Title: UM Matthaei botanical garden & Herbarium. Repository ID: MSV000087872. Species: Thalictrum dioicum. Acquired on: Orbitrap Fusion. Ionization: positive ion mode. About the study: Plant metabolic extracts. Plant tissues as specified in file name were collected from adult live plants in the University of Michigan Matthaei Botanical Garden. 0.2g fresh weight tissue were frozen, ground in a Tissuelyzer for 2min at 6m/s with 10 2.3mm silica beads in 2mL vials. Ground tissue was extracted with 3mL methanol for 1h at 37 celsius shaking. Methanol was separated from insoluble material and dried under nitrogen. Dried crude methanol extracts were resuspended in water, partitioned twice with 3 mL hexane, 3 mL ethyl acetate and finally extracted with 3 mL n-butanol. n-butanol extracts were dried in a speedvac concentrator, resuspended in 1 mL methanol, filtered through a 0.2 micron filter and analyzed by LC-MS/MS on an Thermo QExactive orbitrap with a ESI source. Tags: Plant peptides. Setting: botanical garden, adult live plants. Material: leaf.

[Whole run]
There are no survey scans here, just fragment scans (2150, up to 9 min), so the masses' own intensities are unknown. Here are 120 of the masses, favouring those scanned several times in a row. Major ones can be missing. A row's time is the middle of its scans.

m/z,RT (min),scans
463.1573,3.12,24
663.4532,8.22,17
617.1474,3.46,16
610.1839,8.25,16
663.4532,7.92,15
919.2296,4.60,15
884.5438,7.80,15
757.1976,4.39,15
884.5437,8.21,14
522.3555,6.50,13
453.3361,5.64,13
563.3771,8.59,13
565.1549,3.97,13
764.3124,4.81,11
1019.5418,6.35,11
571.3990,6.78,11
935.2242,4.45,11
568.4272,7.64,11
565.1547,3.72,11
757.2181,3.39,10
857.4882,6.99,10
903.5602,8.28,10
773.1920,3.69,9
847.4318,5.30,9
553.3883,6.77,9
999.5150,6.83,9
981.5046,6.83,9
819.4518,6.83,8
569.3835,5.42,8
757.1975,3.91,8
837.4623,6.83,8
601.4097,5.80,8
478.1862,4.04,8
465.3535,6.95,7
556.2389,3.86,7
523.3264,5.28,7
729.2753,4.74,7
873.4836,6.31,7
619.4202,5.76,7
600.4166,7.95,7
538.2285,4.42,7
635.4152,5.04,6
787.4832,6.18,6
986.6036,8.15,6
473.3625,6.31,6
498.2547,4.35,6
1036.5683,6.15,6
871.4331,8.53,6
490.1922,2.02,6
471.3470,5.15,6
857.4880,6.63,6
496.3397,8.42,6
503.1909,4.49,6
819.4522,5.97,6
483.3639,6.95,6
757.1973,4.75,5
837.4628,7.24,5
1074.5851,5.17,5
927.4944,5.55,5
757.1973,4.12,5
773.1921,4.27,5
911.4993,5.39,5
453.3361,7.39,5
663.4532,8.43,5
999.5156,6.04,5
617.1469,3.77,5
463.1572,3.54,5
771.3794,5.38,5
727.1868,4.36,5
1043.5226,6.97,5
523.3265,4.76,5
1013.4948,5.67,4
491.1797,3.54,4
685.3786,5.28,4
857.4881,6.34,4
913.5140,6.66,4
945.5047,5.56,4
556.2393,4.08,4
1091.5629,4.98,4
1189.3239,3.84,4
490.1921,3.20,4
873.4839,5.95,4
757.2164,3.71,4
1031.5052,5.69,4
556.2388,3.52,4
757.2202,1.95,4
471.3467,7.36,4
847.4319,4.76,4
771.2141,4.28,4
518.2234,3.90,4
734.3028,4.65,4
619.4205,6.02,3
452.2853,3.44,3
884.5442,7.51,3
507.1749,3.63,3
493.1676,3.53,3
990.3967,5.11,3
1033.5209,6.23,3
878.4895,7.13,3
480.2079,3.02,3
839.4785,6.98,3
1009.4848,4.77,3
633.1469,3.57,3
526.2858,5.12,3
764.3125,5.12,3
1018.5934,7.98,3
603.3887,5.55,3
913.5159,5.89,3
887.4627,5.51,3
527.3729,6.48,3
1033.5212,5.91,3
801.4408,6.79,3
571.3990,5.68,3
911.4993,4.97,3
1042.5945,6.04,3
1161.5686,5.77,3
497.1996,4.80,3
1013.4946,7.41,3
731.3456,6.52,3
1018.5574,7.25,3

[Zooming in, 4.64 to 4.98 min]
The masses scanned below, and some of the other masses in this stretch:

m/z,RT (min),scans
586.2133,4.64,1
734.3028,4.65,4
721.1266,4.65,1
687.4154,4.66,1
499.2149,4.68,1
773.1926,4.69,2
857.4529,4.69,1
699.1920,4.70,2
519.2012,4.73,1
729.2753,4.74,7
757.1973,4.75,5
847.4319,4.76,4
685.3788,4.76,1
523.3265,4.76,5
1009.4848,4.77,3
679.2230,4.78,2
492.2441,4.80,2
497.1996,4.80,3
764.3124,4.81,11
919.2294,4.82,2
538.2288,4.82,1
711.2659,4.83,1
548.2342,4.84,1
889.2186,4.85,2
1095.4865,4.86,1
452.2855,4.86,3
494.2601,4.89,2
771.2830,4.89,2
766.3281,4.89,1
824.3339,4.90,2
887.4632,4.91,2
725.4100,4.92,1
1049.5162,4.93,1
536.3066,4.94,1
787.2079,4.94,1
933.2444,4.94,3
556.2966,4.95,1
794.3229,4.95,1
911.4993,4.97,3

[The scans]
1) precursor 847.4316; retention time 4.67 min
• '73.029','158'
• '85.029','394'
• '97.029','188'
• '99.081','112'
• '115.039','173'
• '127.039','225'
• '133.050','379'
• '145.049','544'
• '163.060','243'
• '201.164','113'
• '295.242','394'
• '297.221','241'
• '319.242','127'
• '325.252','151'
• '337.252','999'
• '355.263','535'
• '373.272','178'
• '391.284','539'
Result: Composition C41H67O18+; not identified further. Class: Steroids and steroid derivatives.
Annotated peaks:
m/z 391.284 C24H39O4+
m/z 355.263 C24H35O2+
m/z 337.252 C24H33O+
m/z 325.252 C23H33O+
m/z 319.242 C24H31+
m/z 297.221 C21H29O+
m/z 295.242 C22H31+
m/z 163.060 C6H11O5+
m/z 133.050 C5H9O4+
m/z 115.039 C5H7O3+
m/z 99.081 C6H11O+
m/z 97.029 C5H5O2+
m/z 85.029 C4H5O2+
m/z 73.029 C3H5O2+

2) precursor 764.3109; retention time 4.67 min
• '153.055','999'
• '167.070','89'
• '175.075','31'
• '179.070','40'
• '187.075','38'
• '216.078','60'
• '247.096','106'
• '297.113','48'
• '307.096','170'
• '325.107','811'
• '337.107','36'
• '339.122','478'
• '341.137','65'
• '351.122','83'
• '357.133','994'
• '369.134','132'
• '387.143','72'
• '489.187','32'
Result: Likely formula C37H46O16 ([M+NH4]+, ion C37H50NO16+). Class: 2-arylbenzofuran flavonoids.
Annotated peaks:
m/z 387.143 C21H23O7+
m/z 369.134 C21H21O6+
m/z 357.133 C20H21O6+
m/z 351.122 C21H19O5+
m/z 341.137 C20H21O5+
m/z 339.122 C20H19O5+
m/z 325.107 C19H17O5+
m/z 307.096 C19H15O4+
m/z 297.113 C18H17O4+
m/z 247.096 C14H15O4+
m/z 179.070 C10H11O3+
m/z 167.070 C9H11O3+
m/z 153.055 C8H9O3+
Structure candidates for C37H46O16 [M+NH4]+, most likely first:
COc1cc(C(O)C(CO)Oc2c(OC)cc(C3Oc4c(OC)cc(C=CCO)cc4C3COC3OC(CO)C(O)C(O)C3O)cc2OC)ccc1O 0.13
COc1cc(C(O)C(CO)Oc2c(OC)cc(C3Oc4c(OC)cc(C=CCO)cc4C3CO)cc2OC)ccc1OC1OC(CO)C(O)C(O)C1O (in silico) 0.03
none of these 0.84

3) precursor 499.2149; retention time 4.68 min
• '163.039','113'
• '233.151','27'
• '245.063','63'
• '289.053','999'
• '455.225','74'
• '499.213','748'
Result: Tentative composition C22H36NaO11+.
Annotated peaks:
m/z 499.213 C22H36NaO11+ (precursor)
m/z 455.225 C21H36NaO9+ (loss of CO2)
m/z 289.053 C9H14NaO9+
m/z 245.063 C8H14NaO7+
m/z 163.039 C9H7O3+

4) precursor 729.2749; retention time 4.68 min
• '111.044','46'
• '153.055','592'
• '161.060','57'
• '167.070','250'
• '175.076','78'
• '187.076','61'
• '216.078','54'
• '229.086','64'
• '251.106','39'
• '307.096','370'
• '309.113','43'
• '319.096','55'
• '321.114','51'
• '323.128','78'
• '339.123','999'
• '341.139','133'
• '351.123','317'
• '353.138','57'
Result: Elutes with scan 2, and together they fit one molecule, C37H46O16, as [M+NH4]+ there and [M+H-H2O]+ here. So this ion is probably C37H45O15+.
Annotated peaks:
m/z 353.138 C21H21O5+
m/z 351.123 C21H19O5+
m/z 341.139 C20H21O5+
m/z 339.123 C20H19O5+
m/z 323.128 C20H19O4+
m/z 319.096 C20H15O4+
m/z 309.113 C19H17O4+
m/z 307.096 C19H15O4+
m/z 229.086 C14H13O3+
m/z 187.076 C12H11O2+
m/z 175.076 C11H11O2+
m/z 167.070 C9H11O3+
m/z 161.060 C10H9O2+
m/z 153.055 C8H9O3+
m/z 111.044 C6H7O2+

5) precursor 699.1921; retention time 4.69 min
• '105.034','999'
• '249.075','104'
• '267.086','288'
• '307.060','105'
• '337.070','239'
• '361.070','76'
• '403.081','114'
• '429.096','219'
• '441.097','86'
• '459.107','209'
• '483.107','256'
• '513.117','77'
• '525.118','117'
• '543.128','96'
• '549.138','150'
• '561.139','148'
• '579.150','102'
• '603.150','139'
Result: Likely formula C34H34O16 ([M+H]+, ion C34H35O16+).
Annotated peaks:
m/z 603.150 C32H27O12+
m/z 579.150 C30H27O12+
m/z 561.139 C30H25O11+
m/z 549.138 C29H25O11+
m/z 459.107 C26H19O8+
m/z 441.097 C26H17O7+
m/z 429.096 C25H17O7+
m/z 403.081 C23H15O7+
m/z 361.070 C21H13O6+
m/z 337.070 C19H13O6+
m/z 307.060 C18H11O5+
m/z 267.086 C13H15O6+
m/z 249.075 C13H13O5+
m/z 105.034 C7H5O+
Structure candidates for C34H34O16 [M+H]+, most likely first:
O=C(OC1C(c2c(O)c(C3OC(CO)C(O)C(O)C3O)c(O)c3c(=O)cc(-c4ccc(O)cc4)oc23)OC(CO)C(O)C1O)c1ccccc1 (in silico) 0.07
O=C(OC1C(c2c(O)c(C3OC(CO)C(O)C(O)C3O)c3oc(-c4ccc(O)cc4)cc(=O)c3c2O)OC(CO)C(O)C1O)c1ccccc1 (in silico) 0.04
none of these 0.89

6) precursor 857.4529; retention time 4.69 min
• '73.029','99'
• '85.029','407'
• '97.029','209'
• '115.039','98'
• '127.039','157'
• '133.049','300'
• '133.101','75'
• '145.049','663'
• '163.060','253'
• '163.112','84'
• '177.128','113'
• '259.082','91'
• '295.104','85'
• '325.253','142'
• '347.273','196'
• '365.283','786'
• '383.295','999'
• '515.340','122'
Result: Composition C43H69O17+; not identified further.
Annotated peaks:
m/z 383.295 C26H39O2+
m/z 365.283 C26H37O+
m/z 347.273 C26H35+
m/z 325.253 C23H33O+
m/z 259.082 C11H15O7+
m/z 177.128 C12H17O+
m/z 163.112 C11H15O+
m/z 163.060 C6H11O5+
m/z 133.049 C5H9O4+
m/z 115.039 C5H7O3+
m/z 97.029 C5H5O2+
m/z 85.029 C4H5O2+
m/z 73.029 C3H5O2+

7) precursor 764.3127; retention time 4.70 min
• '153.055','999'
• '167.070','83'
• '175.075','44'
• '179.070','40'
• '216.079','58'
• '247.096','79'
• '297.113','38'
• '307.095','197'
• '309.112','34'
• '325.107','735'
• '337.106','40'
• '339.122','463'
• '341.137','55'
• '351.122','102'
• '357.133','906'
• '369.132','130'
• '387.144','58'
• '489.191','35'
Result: Likely formula C37H46O16 ([M+NH4]+, ion C37H50NO16+). Class: 2-arylbenzofuran flavonoids.
Annotated peaks:
m/z 387.144 C21H23O7+
m/z 369.132 C21H21O6+
m/z 357.133 C20H21O6+
m/z 351.122 C21H19O5+
m/z 339.122 C20H19O5+
m/z 337.106 C20H17O5+
m/z 325.107 C19H17O5+
m/z 307.095 C19H15O4+
m/z 247.096 C14H15O4+
m/z 175.075 C11H11O2+
m/z 167.070 C9H11O3+
m/z 153.055 C8H9O3+
Structure candidates for C37H46O16 [M+NH4]+, most likely first:
COc1cc(C(O)C(CO)Oc2c(OC)cc(C3Oc4c(OC)cc(C=CCO)cc4C3COC3OC(CO)C(O)C(O)C3O)cc2OC)ccc1O 0.12
COc1cc(C(O)C(CO)Oc2c(OC)cc(C3Oc4c(OC)cc(C=CCO)cc4C3CO)cc2OC)ccc1OC1OC(CO)C(O)C(O)C1O (in silico) 0.03
none of these 0.85

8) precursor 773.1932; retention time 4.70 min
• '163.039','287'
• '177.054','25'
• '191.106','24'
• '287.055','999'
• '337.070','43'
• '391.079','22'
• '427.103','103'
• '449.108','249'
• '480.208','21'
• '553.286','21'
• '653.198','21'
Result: Likely formula C36H36O19 ([M+H]+, ion C36H37O19+). Class: Flavonoids.
Annotated peaks:
m/z 449.108 C21H21O11+
m/z 427.103 C22H19O9+
m/z 337.070 C19H13O6+
m/z 287.055 C15H11O6+
m/z 163.039 C9H7O3+

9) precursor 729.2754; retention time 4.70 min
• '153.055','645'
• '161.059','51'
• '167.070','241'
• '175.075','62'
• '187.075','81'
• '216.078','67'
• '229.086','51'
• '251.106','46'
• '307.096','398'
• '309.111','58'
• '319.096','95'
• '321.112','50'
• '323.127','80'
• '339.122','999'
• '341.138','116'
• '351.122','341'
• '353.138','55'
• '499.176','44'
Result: Elutes with scan 2, and the two masses fit one molecule, C37H46O16, as [M+NH4]+ there and [M+H-H2O]+ here. That would make the ion C37H45O15+.
Annotated peaks:
m/z 353.138 C21H21O5+
m/z 351.122 C21H19O5+
m/z 341.138 C20H21O5+
m/z 339.122 C20H19O5+
m/z 323.127 C20H19O4+
m/z 321.112 C20H17O4+
m/z 319.096 C20H15O4+
m/z 307.096 C19H15O4+
m/z 229.086 C14H13O3+
m/z 187.075 C12H11O2+
m/z 175.075 C11H11O2+
m/z 167.070 C9H11O3+
m/z 161.059 C10H9O2+
m/z 153.055 C8H9O3+

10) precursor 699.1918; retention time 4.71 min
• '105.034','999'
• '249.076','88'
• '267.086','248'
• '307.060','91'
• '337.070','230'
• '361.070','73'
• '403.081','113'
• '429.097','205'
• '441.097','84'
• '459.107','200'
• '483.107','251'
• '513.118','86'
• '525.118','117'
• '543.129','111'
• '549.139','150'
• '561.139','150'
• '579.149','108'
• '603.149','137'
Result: Likely formula C34H34O16 ([M+H]+, ion C34H35O16+).
Annotated peaks:
m/z 603.149 C32H27O12+
m/z 579.149 C30H27O12+
m/z 561.139 C30H25O11+
m/z 549.139 C29H25O11+
m/z 459.107 C26H19O8+
m/z 441.097 C26H17O7+
m/z 429.097 C25H17O7+
m/z 403.081 C23H15O7+
m/z 361.070 C21H13O6+
m/z 337.070 C19H13O6+
m/z 307.060 C18H11O5+
m/z 267.086 C13H15O6+
m/z 249.076 C13H13O5+
m/z 105.034 C7H5O+
Structure candidates for C34H34O16 [M+H]+, most likely first:
O=C(OC1C(c2c(O)c(C3OC(CO)C(O)C(O)C3O)c(O)c3c(=O)cc(-c4ccc(O)cc4)oc23)OC(CO)C(O)C1O)c1ccccc1 (in silico) 0.07
O=C(OC1C(c2c(O)c(C3OC(CO)C(O)C(O)C3O)c3oc(-c4ccc(O)cc4)cc(=O)c3c2O)OC(CO)C(O)C1O)c1ccccc1 (in silico) 0.04
none of these 0.89

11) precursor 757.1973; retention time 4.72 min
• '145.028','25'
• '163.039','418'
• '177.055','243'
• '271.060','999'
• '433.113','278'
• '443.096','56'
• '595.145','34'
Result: Composition C36H37O18+; not identified further.
Annotated peaks:
m/z 443.096 C22H19O10+
m/z 433.113 C21H21O10+
m/z 271.060 C15H11O5+
m/z 177.055 C10H9O3+
m/z 163.039 C9H7O3+

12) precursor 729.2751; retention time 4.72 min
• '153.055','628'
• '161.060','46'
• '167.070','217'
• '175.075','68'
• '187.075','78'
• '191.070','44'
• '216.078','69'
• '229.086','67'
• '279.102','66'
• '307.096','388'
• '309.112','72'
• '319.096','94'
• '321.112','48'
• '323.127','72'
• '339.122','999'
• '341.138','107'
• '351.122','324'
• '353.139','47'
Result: Comes out with scan 2, and together they fit one molecule, C37H46O16, as [M+NH4]+ there and [M+H-H2O]+ here. That would make the ion C37H45O15+.
Annotated peaks:
m/z 353.139 C21H21O5+
m/z 351.122 C21H19O5+
m/z 341.138 C20H21O5+
m/z 339.122 C20H19O5+
m/z 323.127 C20H19O4+
m/z 321.112 C20H17O4+
m/z 319.096 C20H15O4+
m/z 309.112 C19H17O4+
m/z 307.096 C19H15O4+
m/z 279.102 C18H15O3+
m/z 229.086 C14H13O3+
m/z 191.070 C11H11O3+
m/z 187.075 C12H11O2+
m/z 175.075 C11H11O2+
m/z 167.070 C9H11O3+
m/z 161.060 C10H9O2+
m/z 153.055 C8H9O3+

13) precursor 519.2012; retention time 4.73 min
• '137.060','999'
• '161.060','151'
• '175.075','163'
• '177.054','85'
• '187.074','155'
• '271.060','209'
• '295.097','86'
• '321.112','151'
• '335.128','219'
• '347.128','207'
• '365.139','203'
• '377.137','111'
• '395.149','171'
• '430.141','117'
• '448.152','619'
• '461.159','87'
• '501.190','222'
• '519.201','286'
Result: Composition C30H31O8+; not identified further.
Annotated peaks:
m/z 519.201 C30H31O8+ (precursor)
m/z 501.190 C30H29O7+ (loss of H2O)
m/z 461.159 C27H25O7+ (loss of C3H6O)
m/z 448.152 C26H24O7+•
m/z 430.141 C26H22O6+•
m/z 395.149 C23H23O6+
m/z 377.137 C23H21O5+
m/z 365.139 C22H21O5+
m/z 347.128 C22H19O4+
m/z 335.128 C21H19O4+
m/z 321.112 C20H17O4+
m/z 295.097 C18H15O4+
m/z 271.060 C15H11O5+
m/z 187.074 C12H11O2+
m/z 177.054 C10H9O3+
m/z 175.075 C11H11O2+
m/z 161.060 C10H9O2+
m/z 137.060 C8H9O2+

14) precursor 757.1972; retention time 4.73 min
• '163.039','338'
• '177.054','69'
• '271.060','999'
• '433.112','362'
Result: Composition C36H37O18+; not identified further.
Annotated peaks:
m/z 433.112 C21H21O10+
m/z 271.060 C15H11O5+
m/z 177.054 C10H9O3+
m/z 163.039 C9H7O3+

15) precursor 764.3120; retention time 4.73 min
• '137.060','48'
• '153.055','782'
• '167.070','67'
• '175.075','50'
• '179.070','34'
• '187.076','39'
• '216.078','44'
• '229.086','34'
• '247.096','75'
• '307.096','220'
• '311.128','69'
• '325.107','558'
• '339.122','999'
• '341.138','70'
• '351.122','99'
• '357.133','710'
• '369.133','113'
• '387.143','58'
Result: Likely formula C37H46O16 ([M+NH4]+, ion C37H50NO16+).
Annotated peaks:
m/z 387.143 C21H23O7+
m/z 369.133 C21H21O6+
m/z 357.133 C20H21O6+
m/z 351.122 C21H19O5+
m/z 341.138 C20H21O5+
m/z 339.122 C20H19O5+
m/z 325.107 C19H17O5+
m/z 311.128 C19H19O4+
m/z 307.096 C19H15O4+
m/z 247.096 C14H15O4+
m/z 175.075 C11H11O2+
m/z 167.070 C9H11O3+
m/z 153.055 C8H9O3+
m/z 137.060 C8H9O2+

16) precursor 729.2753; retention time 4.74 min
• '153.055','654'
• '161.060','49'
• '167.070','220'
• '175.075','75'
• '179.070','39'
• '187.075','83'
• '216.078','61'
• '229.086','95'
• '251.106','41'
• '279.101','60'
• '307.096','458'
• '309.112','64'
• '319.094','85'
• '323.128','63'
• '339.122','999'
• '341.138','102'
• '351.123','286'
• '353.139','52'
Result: Comes out with scan 2, and the two masses fit one molecule, C37H46O16, as [M+NH4]+ there and [M+H-H2O]+ here. So this ion is probably C37H45O15+.
Annotated peaks:
m/z 353.139 C21H21O5+
m/z 351.123 C21H19O5+
m/z 341.138 C20H21O5+
m/z 339.122 C20H19O5+
m/z 323.128 C20H19O4+
m/z 309.112 C19H17O4+
m/z 307.096 C19H15O4+
m/z 279.101 C18H15O3+
m/z 251.106 C17H15O2+
m/z 229.086 C14H13O3+
m/z 187.075 C12H11O2+
m/z 175.075 C11H11O2+
m/z 167.070 C9H11O3+
m/z 161.060 C10H9O2+
m/z 153.055 C8H9O3+

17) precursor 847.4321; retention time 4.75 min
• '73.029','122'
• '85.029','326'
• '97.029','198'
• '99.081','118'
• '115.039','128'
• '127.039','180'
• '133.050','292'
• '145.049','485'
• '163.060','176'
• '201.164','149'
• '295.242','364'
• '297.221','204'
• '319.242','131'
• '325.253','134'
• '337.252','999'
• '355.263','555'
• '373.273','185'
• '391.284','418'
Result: Likely formula C41H66O18 ([M+H]+, ion C41H67O18+). Class: Steroids and steroid derivatives.
Annotated peaks:
m/z 391.284 C24H39O4+
m/z 373.273 C24H37O3+
m/z 355.263 C24H35O2+
m/z 337.252 C24H33O+
m/z 325.253 C23H33O+
m/z 319.242 C24H31+
m/z 297.221 C21H29O+
m/z 295.242 C22H31+
m/z 163.060 C6H11O5+
m/z 133.050 C5H9O4+
m/z 115.039 C5H7O3+
m/z 99.081 C6H11O+
m/z 97.029 C5H5O2+
m/z 85.029 C4H5O2+
m/z 73.029 C3H5O2+

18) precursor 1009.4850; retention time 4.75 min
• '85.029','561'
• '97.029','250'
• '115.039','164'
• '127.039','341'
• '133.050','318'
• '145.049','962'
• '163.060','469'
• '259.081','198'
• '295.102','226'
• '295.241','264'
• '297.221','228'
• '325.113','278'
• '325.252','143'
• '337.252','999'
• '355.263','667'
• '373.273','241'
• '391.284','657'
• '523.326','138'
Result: Composition C47H77O23+; not identified further.
Annotated peaks:
m/z 391.284 C24H39O4+
m/z 373.273 C24H37O3+
m/z 355.263 C24H35O2+
m/z 337.252 C24H33O+
m/z 325.252 C23H33O+
m/z 325.113 C12H21O10+
m/z 297.221 C21H29O+
m/z 295.241 C22H31+
m/z 295.102 C11H19O9+
m/z 259.081 C11H15O7+
m/z 163.060 C6H11O5+
m/z 133.050 C5H9O4+
m/z 115.039 C5H7O3+
m/z 97.029 C5H5O2+
m/z 85.029 C4H5O2+

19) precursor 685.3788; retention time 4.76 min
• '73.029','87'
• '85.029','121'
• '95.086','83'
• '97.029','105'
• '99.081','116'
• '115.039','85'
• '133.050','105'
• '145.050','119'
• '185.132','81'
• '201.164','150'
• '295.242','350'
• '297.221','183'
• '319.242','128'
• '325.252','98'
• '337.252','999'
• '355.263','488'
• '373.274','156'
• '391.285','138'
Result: Likely formula C35H56O13 ([M+H]+, ion C35H57O13+). Class: Steroids and steroid derivatives.
Annotated peaks:
m/z 391.285 C24H39O4+
m/z 373.274 C24H37O3+
m/z 355.263 C24H35O2+
m/z 337.252 C24H33O+
m/z 325.252 C23H33O+
m/z 319.242 C24H31+
m/z 297.221 C21H29O+
m/z 295.242 C22H31+
m/z 185.132 C14H17+
m/z 133.050 C5H9O4+
m/z 115.039 C5H7O3+
m/z 99.081 C6H11O+
m/z 97.029 C5H5O2+
m/z 95.086 C7H11+
m/z 85.029 C4H5O2+
m/z 73.029 C3H5O2+

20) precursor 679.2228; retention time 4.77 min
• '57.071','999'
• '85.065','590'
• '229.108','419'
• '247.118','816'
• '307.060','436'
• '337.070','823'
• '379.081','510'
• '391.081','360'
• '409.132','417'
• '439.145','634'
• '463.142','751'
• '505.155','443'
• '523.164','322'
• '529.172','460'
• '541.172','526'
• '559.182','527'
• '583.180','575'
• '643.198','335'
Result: Likely formula C32H38O16 ([M+H]+, ion C32H39O16+).
Annotated peaks:
m/z 583.180 C30H31O12+
m/z 559.182 C28H31O12+
m/z 541.172 C28H29O11+
m/z 529.172 C27H29O11+
m/z 505.155 C21H29O14+
m/z 439.145 C17H27O13+
m/z 379.081 C21H15O7+
m/z 337.070 C19H13O6+
m/z 307.060 C18H11O5+
m/z 247.118 C11H19O6+
m/z 229.108 C11H17O5+
m/z 85.065 C5H9O+
m/z 57.071 C4H9+

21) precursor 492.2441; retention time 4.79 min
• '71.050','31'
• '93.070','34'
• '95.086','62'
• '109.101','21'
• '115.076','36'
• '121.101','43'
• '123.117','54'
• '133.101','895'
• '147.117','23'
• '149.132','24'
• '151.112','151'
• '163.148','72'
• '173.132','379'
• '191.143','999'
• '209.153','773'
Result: Level 3: related to the [M+NH4]+ ion of Salvionoside B, CC1=CC(=O)CC(C)(C)C1C=CC(C)OC1OC(CO)C(O)C(O)C1OC1OCC(O)(CO)C1O, with -C2H4 (-28.0313 Da). Formula C22H34O11, [M+NH4]+. The link is tentative.
Annotated peaks:
m/z 209.153 C13H21O2+
m/z 191.143 C13H19O+
m/z 163.148 C12H19+
m/z 149.132 C11H17+
m/z 93.070 C7H9+

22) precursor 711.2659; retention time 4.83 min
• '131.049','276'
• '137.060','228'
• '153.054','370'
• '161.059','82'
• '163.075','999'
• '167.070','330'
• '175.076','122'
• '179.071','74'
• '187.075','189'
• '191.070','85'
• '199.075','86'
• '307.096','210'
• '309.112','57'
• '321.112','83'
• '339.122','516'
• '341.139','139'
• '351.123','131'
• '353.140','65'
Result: Composition C37H43O14+; not identified further.
Annotated peaks:
m/z 353.140 C21H21O5+
m/z 351.123 C21H19O5+
m/z 341.139 C20H21O5+
m/z 339.122 C20H19O5+
m/z 321.112 C20H17O4+
m/z 309.112 C19H17O4+
m/z 307.096 C19H15O4+
m/z 199.075 C13H11O2+
m/z 191.070 C11H11O3+
m/z 187.075 C12H11O2+
m/z 179.071 C10H11O3+
m/z 175.076 C11H11O2+
m/z 167.070 C9H11O3+
m/z 163.075 C10H11O2+
m/z 161.059 C10H9O2+
m/z 153.054 C8H9O3+
m/z 137.060 C8H9O2+
m/z 131.049 C9H7O+

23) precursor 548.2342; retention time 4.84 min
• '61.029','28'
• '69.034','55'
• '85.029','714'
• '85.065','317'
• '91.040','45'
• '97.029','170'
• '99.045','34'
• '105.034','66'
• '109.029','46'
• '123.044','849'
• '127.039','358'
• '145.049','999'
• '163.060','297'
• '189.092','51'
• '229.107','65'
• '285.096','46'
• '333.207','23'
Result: Likely formula C24H34O13 ([M+NH4]+, ion C24H38NO13+). Class: Fatty Acyls.
Annotated peaks:
m/z 285.096 C13H17O7+
m/z 229.107 C11H17O5+
m/z 189.092 C12H13O2+
m/z 163.060 C6H11O5+
m/z 123.044 C7H7O2+
m/z 109.029 C6H5O2+
m/z 105.034 C7H5O+
m/z 97.029 C5H5O2+
m/z 91.040 C3H7O3+
m/z 85.065 C5H9O+
m/z 85.029 C4H5O2+
m/z 69.034 C4H5O+

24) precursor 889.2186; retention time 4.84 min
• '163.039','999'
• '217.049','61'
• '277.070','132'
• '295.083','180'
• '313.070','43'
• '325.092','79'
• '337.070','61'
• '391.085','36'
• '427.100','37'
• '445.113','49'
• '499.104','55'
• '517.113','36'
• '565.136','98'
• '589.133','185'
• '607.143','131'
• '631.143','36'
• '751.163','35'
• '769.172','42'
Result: Tentative composition C44H41O20+.
Annotated peaks:
m/z 607.143 C31H27O13+
m/z 589.133 C31H25O12+
m/z 565.136 C29H25O12+
m/z 499.104 C28H19O9+
m/z 445.113 C22H21O10+
m/z 337.070 C19H13O6+
m/z 325.092 C15H17O8+
m/z 313.070 C17H13O6+
m/z 295.083 C14H15O7+
m/z 277.070 C14H13O6+
m/z 217.049 C12H9O4+
m/z 163.039 C9H7O3+

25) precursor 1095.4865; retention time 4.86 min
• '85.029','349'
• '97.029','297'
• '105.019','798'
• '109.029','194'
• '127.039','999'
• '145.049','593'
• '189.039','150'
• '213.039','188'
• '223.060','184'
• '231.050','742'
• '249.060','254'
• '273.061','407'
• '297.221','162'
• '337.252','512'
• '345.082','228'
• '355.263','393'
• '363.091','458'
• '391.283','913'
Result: Tentative composition C50H79O26+.
Annotated peaks:
m/z 391.283 C24H39O4+
m/z 363.091 C14H19O11+
m/z 355.263 C24H35O2+
m/z 345.082 C14H17O10+
m/z 337.252 C24H33O+
m/z 297.221 C21H29O+
m/z 273.061 C11H13O8+
m/z 249.060 C9H13O8+
m/z 231.050 C9H11O7+
m/z 223.060 C11H11O5+
m/z 213.039 C9H9O6+
m/z 189.039 C7H9O6+
m/z 109.029 C6H5O2+
m/z 105.019 C3H5O4+
m/z 97.029 C5H5O2+
m/z 85.029 C4H5O2+

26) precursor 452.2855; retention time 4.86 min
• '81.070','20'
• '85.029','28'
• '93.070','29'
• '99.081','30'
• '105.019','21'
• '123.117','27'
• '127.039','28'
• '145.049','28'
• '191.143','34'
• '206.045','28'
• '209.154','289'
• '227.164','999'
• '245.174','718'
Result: Tentative composition C21H42NO9+.
Annotated peaks:
m/z 245.174 C13H25O4+
m/z 227.164 C13H23O3+
m/z 209.154 C13H21O2+

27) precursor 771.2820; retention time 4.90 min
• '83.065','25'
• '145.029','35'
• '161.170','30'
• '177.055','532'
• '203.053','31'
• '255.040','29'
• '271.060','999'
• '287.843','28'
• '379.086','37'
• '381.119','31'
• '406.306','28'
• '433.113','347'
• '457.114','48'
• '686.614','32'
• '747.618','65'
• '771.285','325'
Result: Tentative composition C37H48NaO16+. A better scan would help confirm this.
Annotated peaks:
m/z 771.285 C37H48NaO16+ (precursor)
m/z 457.114 C23H21O10+
m/z 433.113 C21H21O10+
m/z 271.060 C15H11O5+
m/z 177.055 C10H9O3+

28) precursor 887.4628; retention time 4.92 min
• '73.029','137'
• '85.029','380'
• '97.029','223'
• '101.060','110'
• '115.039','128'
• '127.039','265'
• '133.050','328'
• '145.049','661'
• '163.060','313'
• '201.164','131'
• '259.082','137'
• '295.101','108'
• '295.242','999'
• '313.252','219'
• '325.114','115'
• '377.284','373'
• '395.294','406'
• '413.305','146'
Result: Composition C44H71O18+; not identified further. Class: Steroids and steroid derivatives.
Annotated peaks:
m/z 413.305 C27H41O3+
m/z 395.294 C27H39O2+
m/z 377.284 C27H37O+
m/z 325.114 C12H21O10+
m/z 313.252 C22H33O+
m/z 295.242 C22H31+
m/z 259.082 C11H15O7+
m/z 163.060 C6H11O5+
m/z 133.050 C5H9O4+
m/z 115.039 C5H7O3+
m/z 101.060 C5H9O2+
m/z 97.029 C5H5O2+
m/z 85.029 C4H5O2+
m/z 73.029 C3H5O2+

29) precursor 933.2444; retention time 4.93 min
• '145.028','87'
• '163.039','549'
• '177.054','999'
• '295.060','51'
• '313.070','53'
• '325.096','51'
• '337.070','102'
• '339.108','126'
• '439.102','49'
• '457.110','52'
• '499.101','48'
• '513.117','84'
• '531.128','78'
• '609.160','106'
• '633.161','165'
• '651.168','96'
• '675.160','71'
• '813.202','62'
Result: Likely formula C46H44O21 ([M+H]+, ion C46H45O21+). Class: Flavonoids.
Annotated peaks:
m/z 813.202 C42H37O17+
m/z 633.161 C33H29O13+
m/z 609.160 C31H29O13+
m/z 531.128 C29H23O10+
m/z 513.117 C29H21O9+
m/z 499.101 C28H19O9+
m/z 439.102 C23H19O9+
m/z 339.108 C16H19O8+
m/z 337.070 C19H13O6+
m/z 313.070 C17H13O6+
m/z 295.060 C17H11O5+
m/z 177.054 C10H9O3+
m/z 163.039 C9H7O3+
m/z 145.028 C9H5O2+

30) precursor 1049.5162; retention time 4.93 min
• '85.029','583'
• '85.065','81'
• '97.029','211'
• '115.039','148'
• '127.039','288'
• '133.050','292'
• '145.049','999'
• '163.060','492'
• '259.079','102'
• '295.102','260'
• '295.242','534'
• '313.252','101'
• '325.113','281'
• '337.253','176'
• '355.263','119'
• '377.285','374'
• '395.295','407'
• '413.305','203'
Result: Composition C50H81O23+; not identified further. Class: Steroids and steroid derivatives.
Annotated peaks:
m/z 413.305 C27H41O3+
m/z 395.295 C27H39O2+
m/z 377.285 C27H37O+
m/z 355.263 C24H35O2+
m/z 337.253 C24H33O+
m/z 325.113 C12H21O10+
m/z 313.252 C22H33O+
m/z 295.242 C22H31+
m/z 295.102 C11H19O9+
m/z 163.060 C6H11O5+
m/z 133.050 C5H9O4+
m/z 115.039 C5H7O3+
m/z 97.029 C5H5O2+
m/z 85.065 C5H9O+
m/z 85.029 C4H5O2+

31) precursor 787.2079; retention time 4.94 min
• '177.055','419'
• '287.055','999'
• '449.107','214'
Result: Likely formula C37H38O19 ([M+H]+, ion C37H39O19+). Class: Flavonoids.
Annotated peaks:
m/z 449.107 C21H21O11+
m/z 287.055 C15H11O6+
m/z 177.055 C10H9O3+
Structure candidates, most likely first:
COc1cc(C=CC(=O)OCC2OC(Oc3c(-c4ccc(O)cc4)oc4cc(OC5OC(CO)C(O)C(O)C5O)cc(O)c4c3=O)C(O)C(O)C2O)ccc1O as [M+H]+ 0.24
Cyanidin 3-(6''-ferulylglucoside)-5-glucoside, COc1cc(C=CC(=O)OCC2OC(Oc3cc4c(OC5OC(CO)C(O)C(O)C5O)cc(O)cc4[o+]c3-c3ccc(O)c(O)c3)C(O)C(O)C2O)ccc1O as [M]+ 0.04
COc1cc(C=CC(=O)OCC2OC(Oc3cc4oc(-c5ccc(O)cc5)cc(=O)c4c(O)c3OC3OC(CO)C(O)C(O)C3O)C(O)C(O)C2O)ccc1O as [M+H]+ (in silico) 0.03
none of these 0.69

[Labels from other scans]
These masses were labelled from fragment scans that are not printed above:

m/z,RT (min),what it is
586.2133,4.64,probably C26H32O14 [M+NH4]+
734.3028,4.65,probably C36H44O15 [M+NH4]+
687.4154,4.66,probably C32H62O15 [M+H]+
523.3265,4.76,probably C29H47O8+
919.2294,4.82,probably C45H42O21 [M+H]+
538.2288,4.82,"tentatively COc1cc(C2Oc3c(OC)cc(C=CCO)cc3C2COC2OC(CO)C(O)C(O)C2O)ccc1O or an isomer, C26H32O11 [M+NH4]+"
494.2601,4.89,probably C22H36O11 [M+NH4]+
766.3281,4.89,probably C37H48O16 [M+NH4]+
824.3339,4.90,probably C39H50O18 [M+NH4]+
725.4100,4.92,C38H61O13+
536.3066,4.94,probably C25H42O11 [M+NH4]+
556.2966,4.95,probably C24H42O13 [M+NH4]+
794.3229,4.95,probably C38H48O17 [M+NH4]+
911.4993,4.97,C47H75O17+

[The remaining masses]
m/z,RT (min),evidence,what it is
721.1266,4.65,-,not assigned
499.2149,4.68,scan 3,tentatively C22H36NaO11+
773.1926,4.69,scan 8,probably C36H36O19 [M+H]+
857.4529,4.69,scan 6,C43H69O17+
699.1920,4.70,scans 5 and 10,probably C34H34O16 [M+H]+
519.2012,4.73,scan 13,C30H31O8+
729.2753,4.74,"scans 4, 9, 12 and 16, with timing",probably [M+H-H2O]+ of the molecule that gives 764.3124 (C37H46O16)
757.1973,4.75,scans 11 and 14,C36H37O18+
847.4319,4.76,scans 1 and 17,probably C41H66O18 [M+H]+
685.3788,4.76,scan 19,probably C35H56O13 [M+H]+
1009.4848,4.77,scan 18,C47H77O23+
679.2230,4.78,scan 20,probably C32H38O16 [M+H]+
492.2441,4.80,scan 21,probably C22H34O11 [M+NH4]+
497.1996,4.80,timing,probably [M+Na]+ of the molecule that gives 492.2441 (C22H34O11)
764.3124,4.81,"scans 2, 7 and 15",probably C37H46O16 [M+NH4]+
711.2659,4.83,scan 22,C37H43O14+
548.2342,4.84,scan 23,probably C24H34O13 [M+NH4]+
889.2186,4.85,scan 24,tentatively C44H41O20+
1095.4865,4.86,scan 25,tentatively C50H79O26+
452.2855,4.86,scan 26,tentatively C21H42NO9+
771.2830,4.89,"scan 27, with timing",probably [M+Na]+ of the molecule that gives 766.3281 (C37H48O16)
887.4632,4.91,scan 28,C44H71O18+
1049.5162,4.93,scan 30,C50H81O23+
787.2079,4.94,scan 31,probably C37H38O19 [M+H]+
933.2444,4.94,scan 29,probably C46H44O21 [M+H]+

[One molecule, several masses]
- At 4.80 min, 2 masses probably come from one molecule, C22H34O11: 492.2441 [M+NH4]+ and 497.1996 [M+Na]+.
- At 4.81 min, 2 masses probably come from one molecule, C37H46O16: 764.3124 [M+NH4]+ and 729.2753 [M+H-H2O]+.
- At 4.89 min, 2 masses probably come from one molecule, C37H48O16: 766.3281 [M+NH4]+ and 771.2830 [M+Na]+.